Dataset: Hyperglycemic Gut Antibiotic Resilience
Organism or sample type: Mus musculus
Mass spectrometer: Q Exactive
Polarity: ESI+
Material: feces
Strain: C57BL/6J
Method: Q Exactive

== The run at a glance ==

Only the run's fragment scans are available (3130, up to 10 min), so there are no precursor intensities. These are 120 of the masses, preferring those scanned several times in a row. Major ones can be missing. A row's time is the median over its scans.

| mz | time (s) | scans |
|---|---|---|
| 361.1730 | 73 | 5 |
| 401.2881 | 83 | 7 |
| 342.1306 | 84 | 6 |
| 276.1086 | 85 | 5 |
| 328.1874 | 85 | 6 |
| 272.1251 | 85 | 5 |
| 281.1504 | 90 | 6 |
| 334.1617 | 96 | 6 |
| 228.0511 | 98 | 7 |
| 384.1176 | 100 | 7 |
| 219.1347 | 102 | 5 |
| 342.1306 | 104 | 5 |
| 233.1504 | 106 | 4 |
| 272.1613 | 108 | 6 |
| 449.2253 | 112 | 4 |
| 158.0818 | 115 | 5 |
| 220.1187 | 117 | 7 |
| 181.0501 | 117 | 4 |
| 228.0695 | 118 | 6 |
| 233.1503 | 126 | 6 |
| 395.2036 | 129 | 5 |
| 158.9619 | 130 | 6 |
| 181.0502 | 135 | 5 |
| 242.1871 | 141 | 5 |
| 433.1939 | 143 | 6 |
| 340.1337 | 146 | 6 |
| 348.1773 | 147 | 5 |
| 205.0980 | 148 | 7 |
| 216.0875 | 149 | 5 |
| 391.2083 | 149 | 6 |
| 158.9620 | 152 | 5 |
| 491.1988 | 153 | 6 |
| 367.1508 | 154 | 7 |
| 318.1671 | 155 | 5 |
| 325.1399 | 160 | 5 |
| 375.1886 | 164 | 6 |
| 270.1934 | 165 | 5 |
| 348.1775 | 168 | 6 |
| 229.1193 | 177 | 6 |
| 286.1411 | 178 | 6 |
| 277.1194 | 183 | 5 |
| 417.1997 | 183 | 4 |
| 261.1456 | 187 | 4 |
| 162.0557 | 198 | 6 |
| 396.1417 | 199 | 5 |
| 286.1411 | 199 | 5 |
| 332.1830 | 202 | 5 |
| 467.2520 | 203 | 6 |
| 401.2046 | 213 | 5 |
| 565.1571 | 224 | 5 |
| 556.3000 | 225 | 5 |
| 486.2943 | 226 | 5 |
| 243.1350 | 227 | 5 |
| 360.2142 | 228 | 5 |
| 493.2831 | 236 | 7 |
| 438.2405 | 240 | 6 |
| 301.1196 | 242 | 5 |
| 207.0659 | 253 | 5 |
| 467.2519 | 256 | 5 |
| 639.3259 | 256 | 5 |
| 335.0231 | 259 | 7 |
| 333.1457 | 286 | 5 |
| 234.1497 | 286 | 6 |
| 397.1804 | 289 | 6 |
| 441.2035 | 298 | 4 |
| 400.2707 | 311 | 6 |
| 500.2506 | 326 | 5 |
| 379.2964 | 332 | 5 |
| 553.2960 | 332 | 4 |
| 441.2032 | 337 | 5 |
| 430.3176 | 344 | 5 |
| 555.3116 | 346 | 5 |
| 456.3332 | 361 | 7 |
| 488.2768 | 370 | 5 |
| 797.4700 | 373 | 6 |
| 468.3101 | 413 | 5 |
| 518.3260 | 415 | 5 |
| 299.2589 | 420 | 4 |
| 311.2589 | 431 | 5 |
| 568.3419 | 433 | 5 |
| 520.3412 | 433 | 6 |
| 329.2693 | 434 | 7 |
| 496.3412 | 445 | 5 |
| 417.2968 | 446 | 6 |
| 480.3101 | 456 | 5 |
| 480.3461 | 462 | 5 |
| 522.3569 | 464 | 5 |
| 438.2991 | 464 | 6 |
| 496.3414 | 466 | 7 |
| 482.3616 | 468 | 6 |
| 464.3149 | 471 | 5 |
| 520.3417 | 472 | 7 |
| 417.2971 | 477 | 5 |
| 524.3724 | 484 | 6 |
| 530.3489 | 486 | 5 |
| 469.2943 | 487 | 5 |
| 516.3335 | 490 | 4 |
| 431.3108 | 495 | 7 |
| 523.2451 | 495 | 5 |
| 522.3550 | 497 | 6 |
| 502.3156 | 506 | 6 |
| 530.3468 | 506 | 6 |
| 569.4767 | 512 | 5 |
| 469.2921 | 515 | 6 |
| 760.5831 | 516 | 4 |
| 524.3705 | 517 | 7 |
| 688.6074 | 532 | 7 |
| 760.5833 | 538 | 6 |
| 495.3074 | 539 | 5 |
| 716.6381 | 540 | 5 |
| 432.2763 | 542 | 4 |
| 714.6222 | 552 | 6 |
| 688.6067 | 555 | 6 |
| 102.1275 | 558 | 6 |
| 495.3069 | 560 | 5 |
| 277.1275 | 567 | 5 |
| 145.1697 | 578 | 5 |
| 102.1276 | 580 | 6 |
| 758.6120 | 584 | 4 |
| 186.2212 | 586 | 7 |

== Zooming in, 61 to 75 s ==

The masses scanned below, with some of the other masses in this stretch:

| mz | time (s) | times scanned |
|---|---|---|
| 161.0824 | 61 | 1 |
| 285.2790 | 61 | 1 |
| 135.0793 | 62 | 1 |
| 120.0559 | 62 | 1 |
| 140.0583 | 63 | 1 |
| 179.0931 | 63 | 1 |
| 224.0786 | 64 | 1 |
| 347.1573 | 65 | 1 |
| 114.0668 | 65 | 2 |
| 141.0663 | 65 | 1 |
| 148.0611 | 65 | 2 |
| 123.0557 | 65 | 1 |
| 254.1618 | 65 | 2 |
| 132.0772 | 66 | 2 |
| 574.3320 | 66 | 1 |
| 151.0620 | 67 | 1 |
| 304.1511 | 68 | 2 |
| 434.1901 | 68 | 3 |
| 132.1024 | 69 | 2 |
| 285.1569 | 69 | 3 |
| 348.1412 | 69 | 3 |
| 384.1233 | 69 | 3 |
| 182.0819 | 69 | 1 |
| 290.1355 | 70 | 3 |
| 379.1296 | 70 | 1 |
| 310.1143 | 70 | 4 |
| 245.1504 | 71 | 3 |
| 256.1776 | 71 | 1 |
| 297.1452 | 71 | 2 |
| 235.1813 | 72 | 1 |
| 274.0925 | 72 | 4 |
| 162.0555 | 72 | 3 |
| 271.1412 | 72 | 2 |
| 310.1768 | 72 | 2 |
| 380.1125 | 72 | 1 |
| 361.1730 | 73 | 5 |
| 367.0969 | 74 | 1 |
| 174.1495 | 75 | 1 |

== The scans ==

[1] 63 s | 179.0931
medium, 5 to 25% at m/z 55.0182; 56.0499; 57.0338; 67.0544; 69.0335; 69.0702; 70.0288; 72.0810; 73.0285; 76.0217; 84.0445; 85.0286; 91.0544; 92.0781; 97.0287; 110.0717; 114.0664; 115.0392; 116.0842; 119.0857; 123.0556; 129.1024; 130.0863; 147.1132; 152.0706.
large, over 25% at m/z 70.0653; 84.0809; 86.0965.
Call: Composition C8H11N4O+; not identified further. Another ion of the same compound would help confirm this.
Peaks:
- 55.0182 C3H3O+
- 56.0499 C3H6N+
- 57.0338 C3H5O+
- 67.0544 C5H7+
- 69.0335 C4H5O+
- 69.0702 C5H9+
- 70.0288 C3H4NO+
- 70.0653 C4H8N+
- 84.0445 C4H6NO+
- 84.0809 C5H10N+
- 110.0717 C5H8N3+
- 114.0664 C4H8N3O+
- 123.0556 C6H7N2O+

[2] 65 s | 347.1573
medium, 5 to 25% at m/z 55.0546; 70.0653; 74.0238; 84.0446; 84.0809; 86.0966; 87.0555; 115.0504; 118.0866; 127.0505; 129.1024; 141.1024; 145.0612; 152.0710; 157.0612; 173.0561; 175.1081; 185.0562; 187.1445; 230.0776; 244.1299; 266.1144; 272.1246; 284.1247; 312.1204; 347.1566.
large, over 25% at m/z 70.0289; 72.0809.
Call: Ion C13H23N4O7+, likely [M+H]+ of C13H22N4O7; structure open.
Peaks:
- 55.0546 C4H7+
- 70.0289 C3H4NO+
- 70.0653 C4H8N+
- 72.0809 C4H10N+
- 74.0238 C2H4NO2+
- 84.0446 C4H6NO+
- 84.0809 C5H10N+
- 86.0966 C5H12N+
- 87.0555 C3H7N2O+
- 115.0504 C4H7N2O2+
- 118.0866 C5H12NO2+
- 127.0505 C5H7N2O2+
- 129.1024 C6H13N2O+
- 141.1024 C7H13N2O+
- 145.0612 C5H9N2O3+
- 152.0710 C8H10NO2+
- 157.0612 C6H9N2O3+
- 173.0561 C6H9N2O4+
- 175.1081 C7H15N2O3+
- 185.0562 C7H9N2O4+
- 187.1445 C9H19N2O2+
- 230.0776 C8H12N3O5+
- 244.1299 C10H18N3O4+
- 266.1144 C12H16N3O4+
- 272.1246 C11H18N3O5+
- 284.1247 C12H18N3O5+
- 312.1204 C13H18N3O6+
- 347.1566 C13H23N4O7+ precursor

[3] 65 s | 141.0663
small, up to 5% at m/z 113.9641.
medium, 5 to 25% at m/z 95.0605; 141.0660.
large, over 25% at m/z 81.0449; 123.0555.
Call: [M+H]+ of C6H8N2O2; best candidate, uncertain: imidazole propionate, O=C(O)CCc1c[nH]cn1.
Peaks:
- 81.0449 C4H5N2+
- 95.0605 C5H7N2+
- 123.0555 C6H7N2O+
- 141.0660 C6H9N2O2+ precursor
Candidates for C6H8N2O2 [M+H]+, with the chance of each:
- imidazole propionate, O=C(O)CCc1c[nH]cn1, p=53%
- 2-(1,2-dihydropyrazin-2-yl)acetic acid, O=C(O)CC1C=NC=CN1, p=5%
- none of these, p=42%

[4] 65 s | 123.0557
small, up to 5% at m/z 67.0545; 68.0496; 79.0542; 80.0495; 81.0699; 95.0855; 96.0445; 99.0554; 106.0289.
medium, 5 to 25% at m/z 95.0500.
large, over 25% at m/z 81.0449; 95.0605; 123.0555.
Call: Elutes with scan 3, and together they fit one molecule, C6H8N2O2, as [M+H]+ there and [M+H-H2O]+ here. The ion is then C6H7N2O+.
Peaks:
- 80.0495 C5H6N+
- 81.0449 C4H5N2+
- 95.0605 C5H7N2+
- 123.0555 C6H7N2O+ precursor

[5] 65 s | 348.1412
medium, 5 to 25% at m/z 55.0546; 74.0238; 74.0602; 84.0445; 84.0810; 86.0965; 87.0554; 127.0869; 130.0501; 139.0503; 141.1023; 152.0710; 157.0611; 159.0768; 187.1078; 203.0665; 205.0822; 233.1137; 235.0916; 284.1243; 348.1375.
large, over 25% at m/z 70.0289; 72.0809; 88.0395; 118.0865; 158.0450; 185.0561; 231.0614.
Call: Ion C13H22N3O8+, likely [M+H]+ of C13H21N3O8; structure open.
Peaks:
- 55.0546 C4H7+
- 70.0289 C3H4NO+
- 72.0809 C4H10N+
- 74.0238 C2H4NO2+
- 74.0602 C3H8NO+
- 84.0445 C4H6NO+
- 84.0810 C5H10N+
- 86.0965 C5H12N+
- 87.0554 C3H7N2O+
- 88.0395 C3H6NO2+
- 118.0865 C5H12NO2+
- 127.0869 C6H11N2O+
- 130.0501 C5H8NO3+
- 139.0503 C6H7N2O2+
- 141.1023 C7H13N2O+
- 152.0710 C8H10NO2+
- 157.0611 C6H9N2O3+
- 158.0450 C6H8NO4+
- 159.0768 C6H11N2O3+
- 185.0561 C7H9N2O4+
- 187.1078 C8H15N2O3+
- 203.0665 C7H11N2O5+
- 205.0822 C7H13N2O5+
- 231.0614 C8H11N2O6+
- 233.1137 C9H17N2O5+
- 284.1243 C12H18N3O5+
- 348.1375 C13H22N3O8+ precursor
Candidates for C13H21N3O8 [M+H]+, with the chance of each:
- Asp-Asp-Val, CC(C)C(NC(=O)C(CC(=O)O)NC(=O)C(N)CC(=O)O)C(=O)O, p=47%
- none of these, p=53%

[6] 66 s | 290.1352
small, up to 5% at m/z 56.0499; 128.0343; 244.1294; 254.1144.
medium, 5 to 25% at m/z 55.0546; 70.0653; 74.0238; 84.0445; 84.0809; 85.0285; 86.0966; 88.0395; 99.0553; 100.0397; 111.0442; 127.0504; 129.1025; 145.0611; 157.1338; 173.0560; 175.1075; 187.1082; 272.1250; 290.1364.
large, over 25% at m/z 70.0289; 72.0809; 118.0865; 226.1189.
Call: Ion C11H20N3O6+, likely [M+H]+ of C11H19N3O6; structure open.
Peaks:
- 55.0546 C4H7+
- 70.0289 C3H4NO+
- 70.0653 C4H8N+
- 72.0809 C4H10N+
- 74.0238 C2H4NO2+
- 84.0445 C4H6NO+
- 84.0809 C5H10N+
- 85.0285 C4H5O2+
- 86.0966 C5H12N+
- 88.0395 C3H6NO2+
- 99.0553 C4H7N2O+
- 100.0397 C4H6NO2+
- 111.0442 C6H7O2+
- 118.0865 C5H12NO2+
- 127.0504 C5H7N2O2+
- 129.1025 C6H13N2O+
- 145.0611 C5H9N2O3+
- 157.1338 C8H17N2O+
- 173.0560 C6H9N2O4+
- 175.1075 C7H15N2O3+
- 187.1082 C8H15N2O3+
- 226.1189 C10H16N3O3+
- 254.1144 C11H16N3O4+
- 272.1250 C11H18N3O5+
- 290.1364 C11H20N3O6+ precursor
Candidates for C11H19N3O6 [M+H]+, with the chance of each:
- Asp-Gly-Val, CC(C)C(NC(=O)CNC(=O)C(N)CC(=O)O)C(=O)O, p=14%
- CC(C)C(NC(=O)CNC(=O)CC(N)C(=O)O)C(=O)O (in silico), p=4%
- none of these, p=82%

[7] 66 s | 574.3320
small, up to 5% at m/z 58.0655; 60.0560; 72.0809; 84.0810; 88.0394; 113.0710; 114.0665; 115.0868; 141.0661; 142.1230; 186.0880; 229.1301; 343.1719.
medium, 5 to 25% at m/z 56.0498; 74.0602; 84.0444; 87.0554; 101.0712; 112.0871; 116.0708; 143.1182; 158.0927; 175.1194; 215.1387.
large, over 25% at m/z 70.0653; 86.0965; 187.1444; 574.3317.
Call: Ion C23H44N9O8+, likely [M+H]+ of C23H43N9O8; structure open.
Peaks:
- 56.0498 C3H6N+
- 58.0655 C3H8N+
- 70.0653 C4H8N+
- 72.0809 C4H10N+
- 74.0602 C3H8NO+
- 84.0444 C4H6NO+
- 84.0810 C5H10N+
- 86.0965 C5H12N+
- 87.0554 C3H7N2O+
- 88.0394 C3H6NO2+
- 101.0712 C4H9N2O+
- 112.0871 C5H10N3+
- 113.0710 C5H9N2O+
- 114.0665 C4H8N3O+
- 115.0868 C5H11N2O+
- 116.0708 C5H10NO2+
- 141.0661 C6H9N2O2+
- 142.1230 C8H16NO+
- 143.1182 C7H15N2O+
- 158.0927 C6H12N3O2+
- 175.1194 C6H15N4O2+
- 186.0880 C7H12N3O3+
- 187.1444 C9H19N2O2+
- 215.1387 C10H19N2O3+
- 229.1301 C9H17N4O3+
- 574.3317 C23H44N9O8+ precursor
Candidates for C23H43N9O8 [M+H]+, with the chance of each:
- CC(C)CC(NC(=O)C(N)C(C)O)C(=O)NC(CC(N)=O)C(=O)NC(C)C(=O)NC(CCCNC(=N)N)C(=O)O (in silico), p=13%
- none of these, p=87%

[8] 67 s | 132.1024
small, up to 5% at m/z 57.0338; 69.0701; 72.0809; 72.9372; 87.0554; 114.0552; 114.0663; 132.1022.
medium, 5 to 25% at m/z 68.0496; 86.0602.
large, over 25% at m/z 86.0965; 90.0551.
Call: Composition C6H14NO2+; not identified further. Likely class: Carboxylic acids and derivatives.
Peaks:
- 68.0496 C4H6N+
- 86.0602 C4H8NO+
- 86.0965 C5H12N+
- 90.0551 C3H8NO2+
- 132.1022 C6H14NO2+ precursor

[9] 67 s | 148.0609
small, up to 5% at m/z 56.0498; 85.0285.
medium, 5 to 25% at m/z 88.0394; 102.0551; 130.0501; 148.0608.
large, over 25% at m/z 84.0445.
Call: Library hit: glutamic acid; C5H9NO4; [M+H]+; NC(CCC(=O)O)C(=O)O.
Peaks:
- 56.0498 C3H6N+
- 84.0445 C4H6NO+
- 85.0285 C4H5O2+
- 102.0551 C4H8NO2+
- 130.0501 C5H8NO3+
- 148.0608 C5H10NO4+ precursor

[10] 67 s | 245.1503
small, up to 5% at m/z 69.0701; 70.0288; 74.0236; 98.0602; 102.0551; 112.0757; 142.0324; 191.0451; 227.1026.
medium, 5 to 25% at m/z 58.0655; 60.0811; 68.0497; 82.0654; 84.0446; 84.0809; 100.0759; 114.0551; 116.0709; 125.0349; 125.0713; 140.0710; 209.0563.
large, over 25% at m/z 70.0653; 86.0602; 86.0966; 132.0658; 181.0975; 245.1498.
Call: Ion C11H21N2O4+, likely [M+H]+ of C11H20N2O4; structure open. Likely class: Carboxylic acids and derivatives.
Peaks:
- 58.0655 C3H8N+
- 60.0811 C3H10N+
- 68.0497 C4H6N+
- 70.0653 C4H8N+
- 74.0236 C2H4NO2+
- 82.0654 C5H8N+
- 84.0446 C4H6NO+
- 84.0809 C5H10N+
- 86.0602 C4H8NO+
- 86.0966 C5H12N+
- 100.0759 C5H10NO+
- 102.0551 C4H8NO2+
- 114.0551 C5H8NO2+
- 116.0709 C5H10NO2+
- 125.0349 C5H5N2O2+
- 125.0713 C6H9N2O+
- 132.0658 C5H10NO3+
- 140.0710 C7H10NO2+
- 181.0975 C9H13N2O2+
- 245.1498 C11H21N2O4+ precursor
Candidates for C11H20N2O4 [M+H]+, with the chance of each:
- isoleucyl-hydroxyproline, CCC(C)C(N)C(=O)N1CC(O)CC1C(=O)O, p=10%
- CC(C)CC(N)C(=O)N1CC(O)CC1C(=O)O, p=9%
- none of these, p=81%

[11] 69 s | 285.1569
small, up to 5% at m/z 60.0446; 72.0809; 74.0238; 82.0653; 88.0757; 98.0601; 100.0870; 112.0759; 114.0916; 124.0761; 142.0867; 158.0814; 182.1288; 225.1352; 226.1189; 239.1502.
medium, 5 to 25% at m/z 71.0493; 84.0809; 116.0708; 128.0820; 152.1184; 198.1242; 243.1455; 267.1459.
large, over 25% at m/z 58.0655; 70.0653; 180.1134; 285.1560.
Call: Ion C12H21N4O4+, likely [M+H]+ of C12H20N4O4; structure open.
Peaks:
- 58.0655 C3H8N+
- 70.0653 C4H8N+
- 71.0493 C4H7O+
- 72.0809 C4H10N+
- 74.0238 C2H4NO2+
- 84.0809 C5H10N+
- 98.0601 C5H8NO+
- 112.0759 C6H10NO+
- 116.0708 C5H10NO2+
- 128.0820 C5H10N3O+
- 142.0867 C7H12NO2+
- 152.1184 C8H14N3+
- 158.0814 C7H12NO3+
- 180.1134 C9H14N3O+
- 182.1288 C9H16N3O+
- 198.1242 C9H16N3O2+
- 243.1455 C10H19N4O3+
- 267.1459 C12H19N4O3+
- 285.1560 C12H21N4O4+ precursor
Candidates for C12H20N4O4 [M+H]+, with the chance of each:
- CC(=O)NC(CCCN=C1NC(=O)C(C)N1C)C(=O)O (in silico), p=13%
- none of these, p=87%

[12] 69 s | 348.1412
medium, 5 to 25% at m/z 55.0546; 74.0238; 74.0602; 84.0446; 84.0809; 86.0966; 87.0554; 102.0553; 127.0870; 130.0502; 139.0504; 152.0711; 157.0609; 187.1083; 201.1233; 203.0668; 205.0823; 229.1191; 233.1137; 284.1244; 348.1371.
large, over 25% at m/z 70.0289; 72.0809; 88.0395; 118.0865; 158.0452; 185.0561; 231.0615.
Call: Ion C13H22N3O8+, likely [M+H]+ of C13H21N3O8; structure open.
Peaks:
- 55.0546 C4H7+
- 70.0289 C3H4NO+
- 72.0809 C4H10N+
- 74.0238 C2H4NO2+
- 74.0602 C3H8NO+
- 84.0446 C4H6NO+
- 84.0809 C5H10N+
- 86.0966 C5H12N+
- 87.0554 C3H7N2O+
- 88.0395 C3H6NO2+
- 102.0553 C4H8NO2+
- 118.0865 C5H12NO2+
- 127.0870 C6H11N2O+
- 130.0502 C5H8NO3+
- 139.0504 C6H7N2O2+
- 152.0711 C8H10NO2+
- 157.0609 C6H9N2O3+
- 158.0452 C6H8NO4+
- 185.0561 C7H9N2O4+
- 187.1083 C8H15N2O3+
- 201.1233 C9H17N2O3+
- 203.0668 C7H11N2O5+
- 205.0823 C7H13N2O5+
- 229.1191 C10H17N2O4+
- 231.0615 C8H11N2O6+
- 233.1137 C9H17N2O5+
- 284.1244 C12H18N3O5+
- 348.1371 C13H22N3O8+ precursor
Candidates for C13H21N3O8 [M+H]+, with the chance of each:
- Asp-Asp-Val, CC(C)C(NC(=O)C(CC(=O)O)NC(=O)C(N)CC(=O)O)C(=O)O, p=47%
- none of these, p=53%

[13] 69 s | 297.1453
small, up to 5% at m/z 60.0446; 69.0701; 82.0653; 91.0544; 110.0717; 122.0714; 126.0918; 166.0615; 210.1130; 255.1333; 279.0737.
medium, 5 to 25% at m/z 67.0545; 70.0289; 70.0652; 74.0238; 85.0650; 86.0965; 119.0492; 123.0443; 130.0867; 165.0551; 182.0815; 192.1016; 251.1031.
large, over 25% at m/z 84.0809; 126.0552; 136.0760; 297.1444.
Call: Ion C14H21N2O5+, likely [M+H]+ of C14H20N2O5; structure open. Likely class: Carboxylic acids and derivatives.
Peaks:
- 60.0446 C2H6NO+
- 67.0545 C5H7+
- 69.0701 C5H9+
- 70.0289 C3H4NO+
- 70.0652 C4H8N+
- 74.0238 C2H4NO2+
- 82.0653 C5H8N+
- 84.0809 C5H10N+
- 85.0650 C5H9O+
- 86.0965 C5H12N+
- 91.0544 C7H7+
- 119.0492 C8H7O+
- 123.0443 C7H7O2+
- 126.0552 C6H8NO2+
- 126.0918 C7H12NO+
- 130.0867 C6H12NO2+
- 136.0760 C8H10NO+
- 165.0551 C9H9O3+
- 182.0815 C9H12NO3+
- 192.1016 C11H14NO2+
- 210.1130 C11H16NO3+
- 251.1031 C12H15N2O4+
- 255.1333 C12H19N2O4+
- 297.1444 C14H21N2O5+ precursor
Candidates, with the chance of each:
- CC(=O)NC(CCCCn1cc(O)c(=O)cc1C)C(=O)O as [M+H]+ (in silico), p=7%
- CC(=O)NC(CCCC[n+]1cc(O)cc(CO)c1)C(=O)O as [M]+, p=4%
- CC(=O)NC(CCCCn1ccc(=O)c(O)c1C)C(=O)O as [M+H]+ (in silico), p=4%
- none of these, p=85%

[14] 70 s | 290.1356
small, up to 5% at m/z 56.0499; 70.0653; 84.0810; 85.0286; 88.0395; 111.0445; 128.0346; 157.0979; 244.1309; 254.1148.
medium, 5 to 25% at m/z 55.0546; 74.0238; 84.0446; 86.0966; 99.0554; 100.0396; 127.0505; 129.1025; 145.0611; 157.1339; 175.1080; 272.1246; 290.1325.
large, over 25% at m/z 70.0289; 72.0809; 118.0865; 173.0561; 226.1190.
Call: Ion C11H20N3O6+, likely [M+H]+ of C11H19N3O6; structure open.
Peaks:
- 55.0546 C4H7+
- 70.0289 C3H4NO+
- 70.0653 C4H8N+
- 72.0809 C4H10N+
- 74.0238 C2H4NO2+
- 84.0446 C4H6NO+
- 84.0810 C5H10N+
- 86.0966 C5H12N+
- 99.0554 C4H7N2O+
- 100.0396 C4H6NO2+
- 118.0865 C5H12NO2+
- 127.0505 C5H7N2O2+
- 128.0346 C5H6NO3+
- 129.1025 C6H13N2O+
- 145.0611 C5H9N2O3+
- 157.1339 C8H17N2O+
- 173.0561 C6H9N2O4+
- 175.1080 C7H15N2O3+
- 226.1190 C10H16N3O3+
- 272.1246 C11H18N3O5+
- 290.1325 C11H20N3O6+ precursor
Candidates for C11H19N3O6 [M+H]+, with the chance of each:
- Asp-Gly-Val, CC(C)C(NC(=O)CNC(=O)C(N)CC(=O)O)C(=O)O, p=14%
- CC(C)C(NC(=O)CNC(=O)CC(N)C(=O)O)C(=O)O (in silico), p=4%
- none of these, p=82%

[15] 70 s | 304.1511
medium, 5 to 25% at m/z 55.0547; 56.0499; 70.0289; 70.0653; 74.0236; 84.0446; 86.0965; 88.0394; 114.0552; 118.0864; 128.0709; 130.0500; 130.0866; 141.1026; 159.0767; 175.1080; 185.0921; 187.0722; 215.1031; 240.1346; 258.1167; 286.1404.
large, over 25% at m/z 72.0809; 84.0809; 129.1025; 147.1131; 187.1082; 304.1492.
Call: Ion C12H22N3O6+, likely [M+H]+ of C12H21N3O6; structure open.
Peaks:
- 55.0547 C4H7+
- 56.0499 C3H6N+
- 70.0289 C3H4NO+
- 70.0653 C4H8N+
- 72.0809 C4H10N+
- 74.0236 C2H4NO2+
- 84.0446 C4H6NO+
- 84.0809 C5H10N+
- 86.0965 C5H12N+
- 88.0394 C3H6NO2+
- 114.0552 C5H8NO2+
- 118.0864 C5H12NO2+
- 128.0709 C6H10NO2+
- 129.1025 C6H13N2O+
- 130.0500 C5H8NO3+
- 130.0866 C6H12NO2+
- 141.1026 C7H13N2O+
- 147.1131 C6H15N2O2+
- 159.0767 C6H11N2O3+
- 175.1080 C7H15N2O3+
- 185.0921 C8H13N2O3+
- 187.0722 C7H11N2O4+
- 187.1082 C8H15N2O3+
- 215.1031 C9H15N2O4+
- 240.1346 C11H18N3O3+
- 286.1404 C12H20N3O5+
- 304.1492 C12H22N3O6+ precursor

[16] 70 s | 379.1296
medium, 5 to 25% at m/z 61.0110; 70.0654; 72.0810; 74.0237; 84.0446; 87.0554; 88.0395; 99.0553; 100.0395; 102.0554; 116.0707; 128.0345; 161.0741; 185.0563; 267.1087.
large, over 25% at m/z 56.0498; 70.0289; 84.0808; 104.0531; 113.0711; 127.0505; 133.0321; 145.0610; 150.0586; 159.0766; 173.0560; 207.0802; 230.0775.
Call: Ion C13H23N4O7S+, likely [M+H]+ of C13H22N4O7S; structure open.
Peaks:
- 56.0498 C3H6N+
- 61.0110 C2H5S+
- 70.0289 C3H4NO+
- 70.0654 C4H8N+
- 72.0810 C4H10N+
- 74.0237 C2H4NO2+
- 84.0446 C4H6NO+
- 84.0808 C5H10N+
- 87.0554 C3H7N2O+
- 88.0395 C3H6NO2+
- 99.0553 C4H7N2O+
- 100.0395 C4H6NO2+
- 102.0554 C4H8NO2+
- 104.0531 C4H10NS+
- 113.0711 C5H9N2O+
- 116.0707 C5H10NO2+
- 127.0505 C5H7N2O2+
- 128.0345 C5H6NO3+
- 133.0321 C5H9O2S+
- 145.0610 C5H9N2O3+
- 150.0586 C5H12NO2S+
- 159.0766 C6H11N2O3+
- 161.0741 C6H13N2OS+
- 173.0560 C6H9N2O4+
- 185.0563 C7H9N2O4+
- 207.0802 C7H15N2O3S+
- 230.0775 C8H12N3O5+
- 267.1087 C11H15N4O4+

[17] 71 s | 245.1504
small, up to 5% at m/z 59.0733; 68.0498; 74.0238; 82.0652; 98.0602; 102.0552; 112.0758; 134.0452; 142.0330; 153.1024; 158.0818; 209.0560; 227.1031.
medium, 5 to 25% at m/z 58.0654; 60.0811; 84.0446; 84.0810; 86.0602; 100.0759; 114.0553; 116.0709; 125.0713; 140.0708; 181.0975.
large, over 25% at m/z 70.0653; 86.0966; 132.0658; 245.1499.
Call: Ion C11H21N2O4+, likely [M+H]+ of C11H20N2O4; structure open.
Peaks:
- 58.0654 C3H8N+
- 60.0811 C3H10N+
- 68.0498 C4H6N+
- 70.0653 C4H8N+
- 74.0238 C2H4NO2+
- 82.0652 C5H8N+
- 84.0446 C4H6NO+
- 84.0810 C5H10N+
- 86.0602 C4H8NO+
- 86.0966 C5H12N+
- 98.0602 C5H8NO+
- 100.0759 C5H10NO+
- 112.0758 C6H10NO+
- 114.0553 C5H8NO2+
- 116.0709 C5H10NO2+
- 125.0713 C6H9N2O+
- 132.0658 C5H10NO3+
- 134.0452 C4H8NO4+
- 140.0708 C7H10NO2+
- 158.0818 C7H12NO3+
- 181.0975 C9H13N2O2+
- 245.1499 C11H21N2O4+ precursor
Candidates for C11H20N2O4 [M+H]+, with the chance of each:
- isoleucyl-hydroxyproline, CCC(C)C(N)C(=O)N1CC(O)CC1C(=O)O, p=10%
- CC(C)CC(N)C(=O)N1CC(O)CC1C(=O)O, p=9%
- none of these, p=81%

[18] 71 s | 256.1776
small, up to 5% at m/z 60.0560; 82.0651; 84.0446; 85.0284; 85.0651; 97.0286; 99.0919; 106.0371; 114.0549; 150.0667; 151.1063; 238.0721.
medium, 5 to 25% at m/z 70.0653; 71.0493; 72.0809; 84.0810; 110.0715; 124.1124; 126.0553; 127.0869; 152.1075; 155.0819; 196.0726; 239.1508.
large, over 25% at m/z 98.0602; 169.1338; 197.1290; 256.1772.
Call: Ion C11H22N5O2+, likely [M+H]+ of C11H21N5O2; structure open.
Peaks:
- 70.0653 C4H8N+
- 71.0493 C4H7O+
- 72.0809 C4H10N+
- 82.0651 C5H8N+
- 84.0446 C4H6NO+
- 84.0810 C5H10N+
- 97.0286 C5H5O2+
- 98.0602 C5H8NO+
- 99.0919 C5H11N2+
- 110.0715 C5H8N3+
- 114.0549 C5H8NO2+
- 124.1124 C8H14N+
- 126.0553 C6H8NO2+
- 127.0869 C6H11N2O+
- 152.1075 C9H14NO+
- 155.0819 C7H11N2O2+
- 169.1338 C9H17N2O+
- 197.1290 C10H17N2O2+
- 239.1508 C11H19N4O2+
- 256.1772 C11H22N5O2+ precursor
Candidates for C11H21N5O2 [M+H]+, with the chance of each:
- CC(C)C1NC(=O)C(CCCNC(=N)N)NC1=O (in silico), p=11%
- none of these, p=89%

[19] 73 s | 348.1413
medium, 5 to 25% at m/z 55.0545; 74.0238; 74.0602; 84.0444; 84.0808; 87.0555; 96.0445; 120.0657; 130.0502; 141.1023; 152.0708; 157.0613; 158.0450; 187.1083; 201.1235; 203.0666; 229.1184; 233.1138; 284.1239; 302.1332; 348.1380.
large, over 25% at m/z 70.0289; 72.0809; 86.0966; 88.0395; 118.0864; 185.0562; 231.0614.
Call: Ion C13H22N3O8+, likely [M+H]+ of C13H21N3O8; structure open.
Peaks:
- 55.0545 C4H7+
- 70.0289 C3H4NO+
- 72.0809 C4H10N+
- 74.0238 C2H4NO2+
- 74.0602 C3H8NO+
- 84.0444 C4H6NO+
- 84.0808 C5H10N+
- 86.0966 C5H12N+
- 87.0555 C3H7N2O+
- 88.0395 C3H6NO2+
- 96.0445 C5H6NO+
- 118.0864 C5H12NO2+
- 120.0657 C4H10NO3+
- 130.0502 C5H8NO3+
- 141.1023 C7H13N2O+
- 152.0708 C8H10NO2+
- 157.0613 C6H9N2O3+
- 158.0450 C6H8NO4+
- 185.0562 C7H9N2O4+
- 187.1083 C8H15N2O3+
- 201.1235 C9H17N2O3+
- 203.0666 C7H11N2O5+
- 229.1184 C10H17N2O4+
- 231.0614 C8H11N2O6+
- 233.1138 C9H17N2O5+
- 284.1239 C12H18N3O5+
- 348.1380 C13H22N3O8+ precursor
Candidates for C13H21N3O8 [M+H]+, with the chance of each:
- Asp-Asp-Val, CC(C)C(NC(=O)C(CC(=O)O)NC(=O)C(N)CC(=O)O)C(=O)O, p=47%
- none of these, p=53%

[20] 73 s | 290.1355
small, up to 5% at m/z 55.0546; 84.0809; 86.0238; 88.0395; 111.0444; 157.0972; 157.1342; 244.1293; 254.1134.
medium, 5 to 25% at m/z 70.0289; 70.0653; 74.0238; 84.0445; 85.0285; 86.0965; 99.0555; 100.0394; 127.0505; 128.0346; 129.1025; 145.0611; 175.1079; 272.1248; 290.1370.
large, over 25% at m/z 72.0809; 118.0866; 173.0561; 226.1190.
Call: Ion C11H20N3O6+, likely [M+H]+ of C11H19N3O6; structure open.
Peaks:
- 55.0546 C4H7+
- 70.0289 C3H4NO+
- 70.0653 C4H8N+
- 72.0809 C4H10N+
- 74.0238 C2H4NO2+
- 84.0445 C4H6NO+
- 84.0809 C5H10N+
- 85.0285 C4H5O2+
- 86.0965 C5H12N+
- 99.0555 C4H7N2O+
- 100.0394 C4H6NO2+
- 118.0866 C5H12NO2+
- 127.0505 C5H7N2O2+
- 128.0346 C5H6NO3+
- 129.1025 C6H13N2O+
- 145.0611 C5H9N2O3+
- 173.0561 C6H9N2O4+
- 175.1079 C7H15N2O3+
- 226.1190 C10H16N3O3+
- 254.1134 C11H16N3O4+
- 272.1248 C11H18N3O5+
- 290.1370 C11H20N3O6+ precursor
Candidates for C11H19N3O6 [M+H]+, with the chance of each:
- Asp-Gly-Val, CC(C)C(NC(=O)CNC(=O)C(N)CC(=O)O)C(=O)O, p=14%
- CC(C)C(NC(=O)CNC(=O)CC(N)C(=O)O)C(=O)O (in silico), p=4%
- none of these, p=82%

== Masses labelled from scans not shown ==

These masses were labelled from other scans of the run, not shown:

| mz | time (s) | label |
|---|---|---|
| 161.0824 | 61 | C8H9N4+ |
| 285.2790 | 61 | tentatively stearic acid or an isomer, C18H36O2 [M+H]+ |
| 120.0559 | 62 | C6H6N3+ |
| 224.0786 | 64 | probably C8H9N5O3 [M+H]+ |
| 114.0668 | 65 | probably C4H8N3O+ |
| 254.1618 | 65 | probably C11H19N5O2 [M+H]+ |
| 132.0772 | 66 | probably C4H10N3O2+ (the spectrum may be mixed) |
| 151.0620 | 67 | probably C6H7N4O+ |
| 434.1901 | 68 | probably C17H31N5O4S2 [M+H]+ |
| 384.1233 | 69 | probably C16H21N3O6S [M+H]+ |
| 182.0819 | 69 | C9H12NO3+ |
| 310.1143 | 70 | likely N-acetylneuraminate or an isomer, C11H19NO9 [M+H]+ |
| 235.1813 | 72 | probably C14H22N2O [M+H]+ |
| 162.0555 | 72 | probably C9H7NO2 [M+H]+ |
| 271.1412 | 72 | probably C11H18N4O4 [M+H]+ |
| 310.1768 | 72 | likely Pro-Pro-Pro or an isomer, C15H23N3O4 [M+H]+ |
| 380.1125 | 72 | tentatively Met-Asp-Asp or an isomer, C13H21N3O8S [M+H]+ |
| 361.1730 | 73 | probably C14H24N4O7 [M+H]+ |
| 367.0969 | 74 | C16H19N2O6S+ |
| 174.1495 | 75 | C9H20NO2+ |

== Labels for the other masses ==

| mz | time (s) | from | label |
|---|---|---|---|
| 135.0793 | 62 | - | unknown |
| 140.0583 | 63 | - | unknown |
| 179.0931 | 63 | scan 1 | probably C8H11N4O+ |
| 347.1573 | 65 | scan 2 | probably C13H22N4O7 [M+H]+ |
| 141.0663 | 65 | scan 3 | tentatively imidazole propionate, C6H8N2O2 [M+H]+ |
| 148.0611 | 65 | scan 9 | putatively glutamic acid, C5H9NO4 [M+H]+ |
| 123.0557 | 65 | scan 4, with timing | probably [M+H-H2O]+ of the molecule that gives 141.0663 (tentatively imidazole propionate) |
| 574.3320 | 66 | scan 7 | probably C23H43N9O8 [M+H]+ |
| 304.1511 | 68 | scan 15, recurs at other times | probably C12H21N3O6 [M+H]+ (perhaps background, or a peak's tail) |
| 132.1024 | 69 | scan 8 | C6H14NO2+ |
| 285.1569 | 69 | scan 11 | probably C12H20N4O4 [M+H]+ |
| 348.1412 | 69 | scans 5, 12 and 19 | probably C13H21N3O8 [M+H]+ |
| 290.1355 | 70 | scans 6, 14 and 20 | probably C11H19N3O6 [M+H]+ |
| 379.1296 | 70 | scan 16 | probably C13H22N4O7S [M+H]+ |
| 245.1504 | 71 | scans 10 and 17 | probably C11H20N2O4 [M+H]+ |
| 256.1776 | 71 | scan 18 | probably C11H21N5O2 [M+H]+ |
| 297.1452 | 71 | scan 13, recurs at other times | probably C14H20N2O5 [M+H]+ (perhaps background, or a peak's tail) |
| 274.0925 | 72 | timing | probably [M+H-2H2O]+ of the molecule that gives 310.1143 (likely N-acetylneuraminate or an isomer) |

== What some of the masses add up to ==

- At 65 s, 2 masses probably come from one molecule, tentatively imidazole propionate (C6H8N2O2): 141.0663 [M+H]+ and 123.0557 [M+H-H2O]+.
- At 70 s, 2 masses probably come from one molecule, likely N-acetylneuraminate or an isomer (C11H19NO9): 310.1143 [M+H]+ and 274.0925 [M+H-2H2O]+.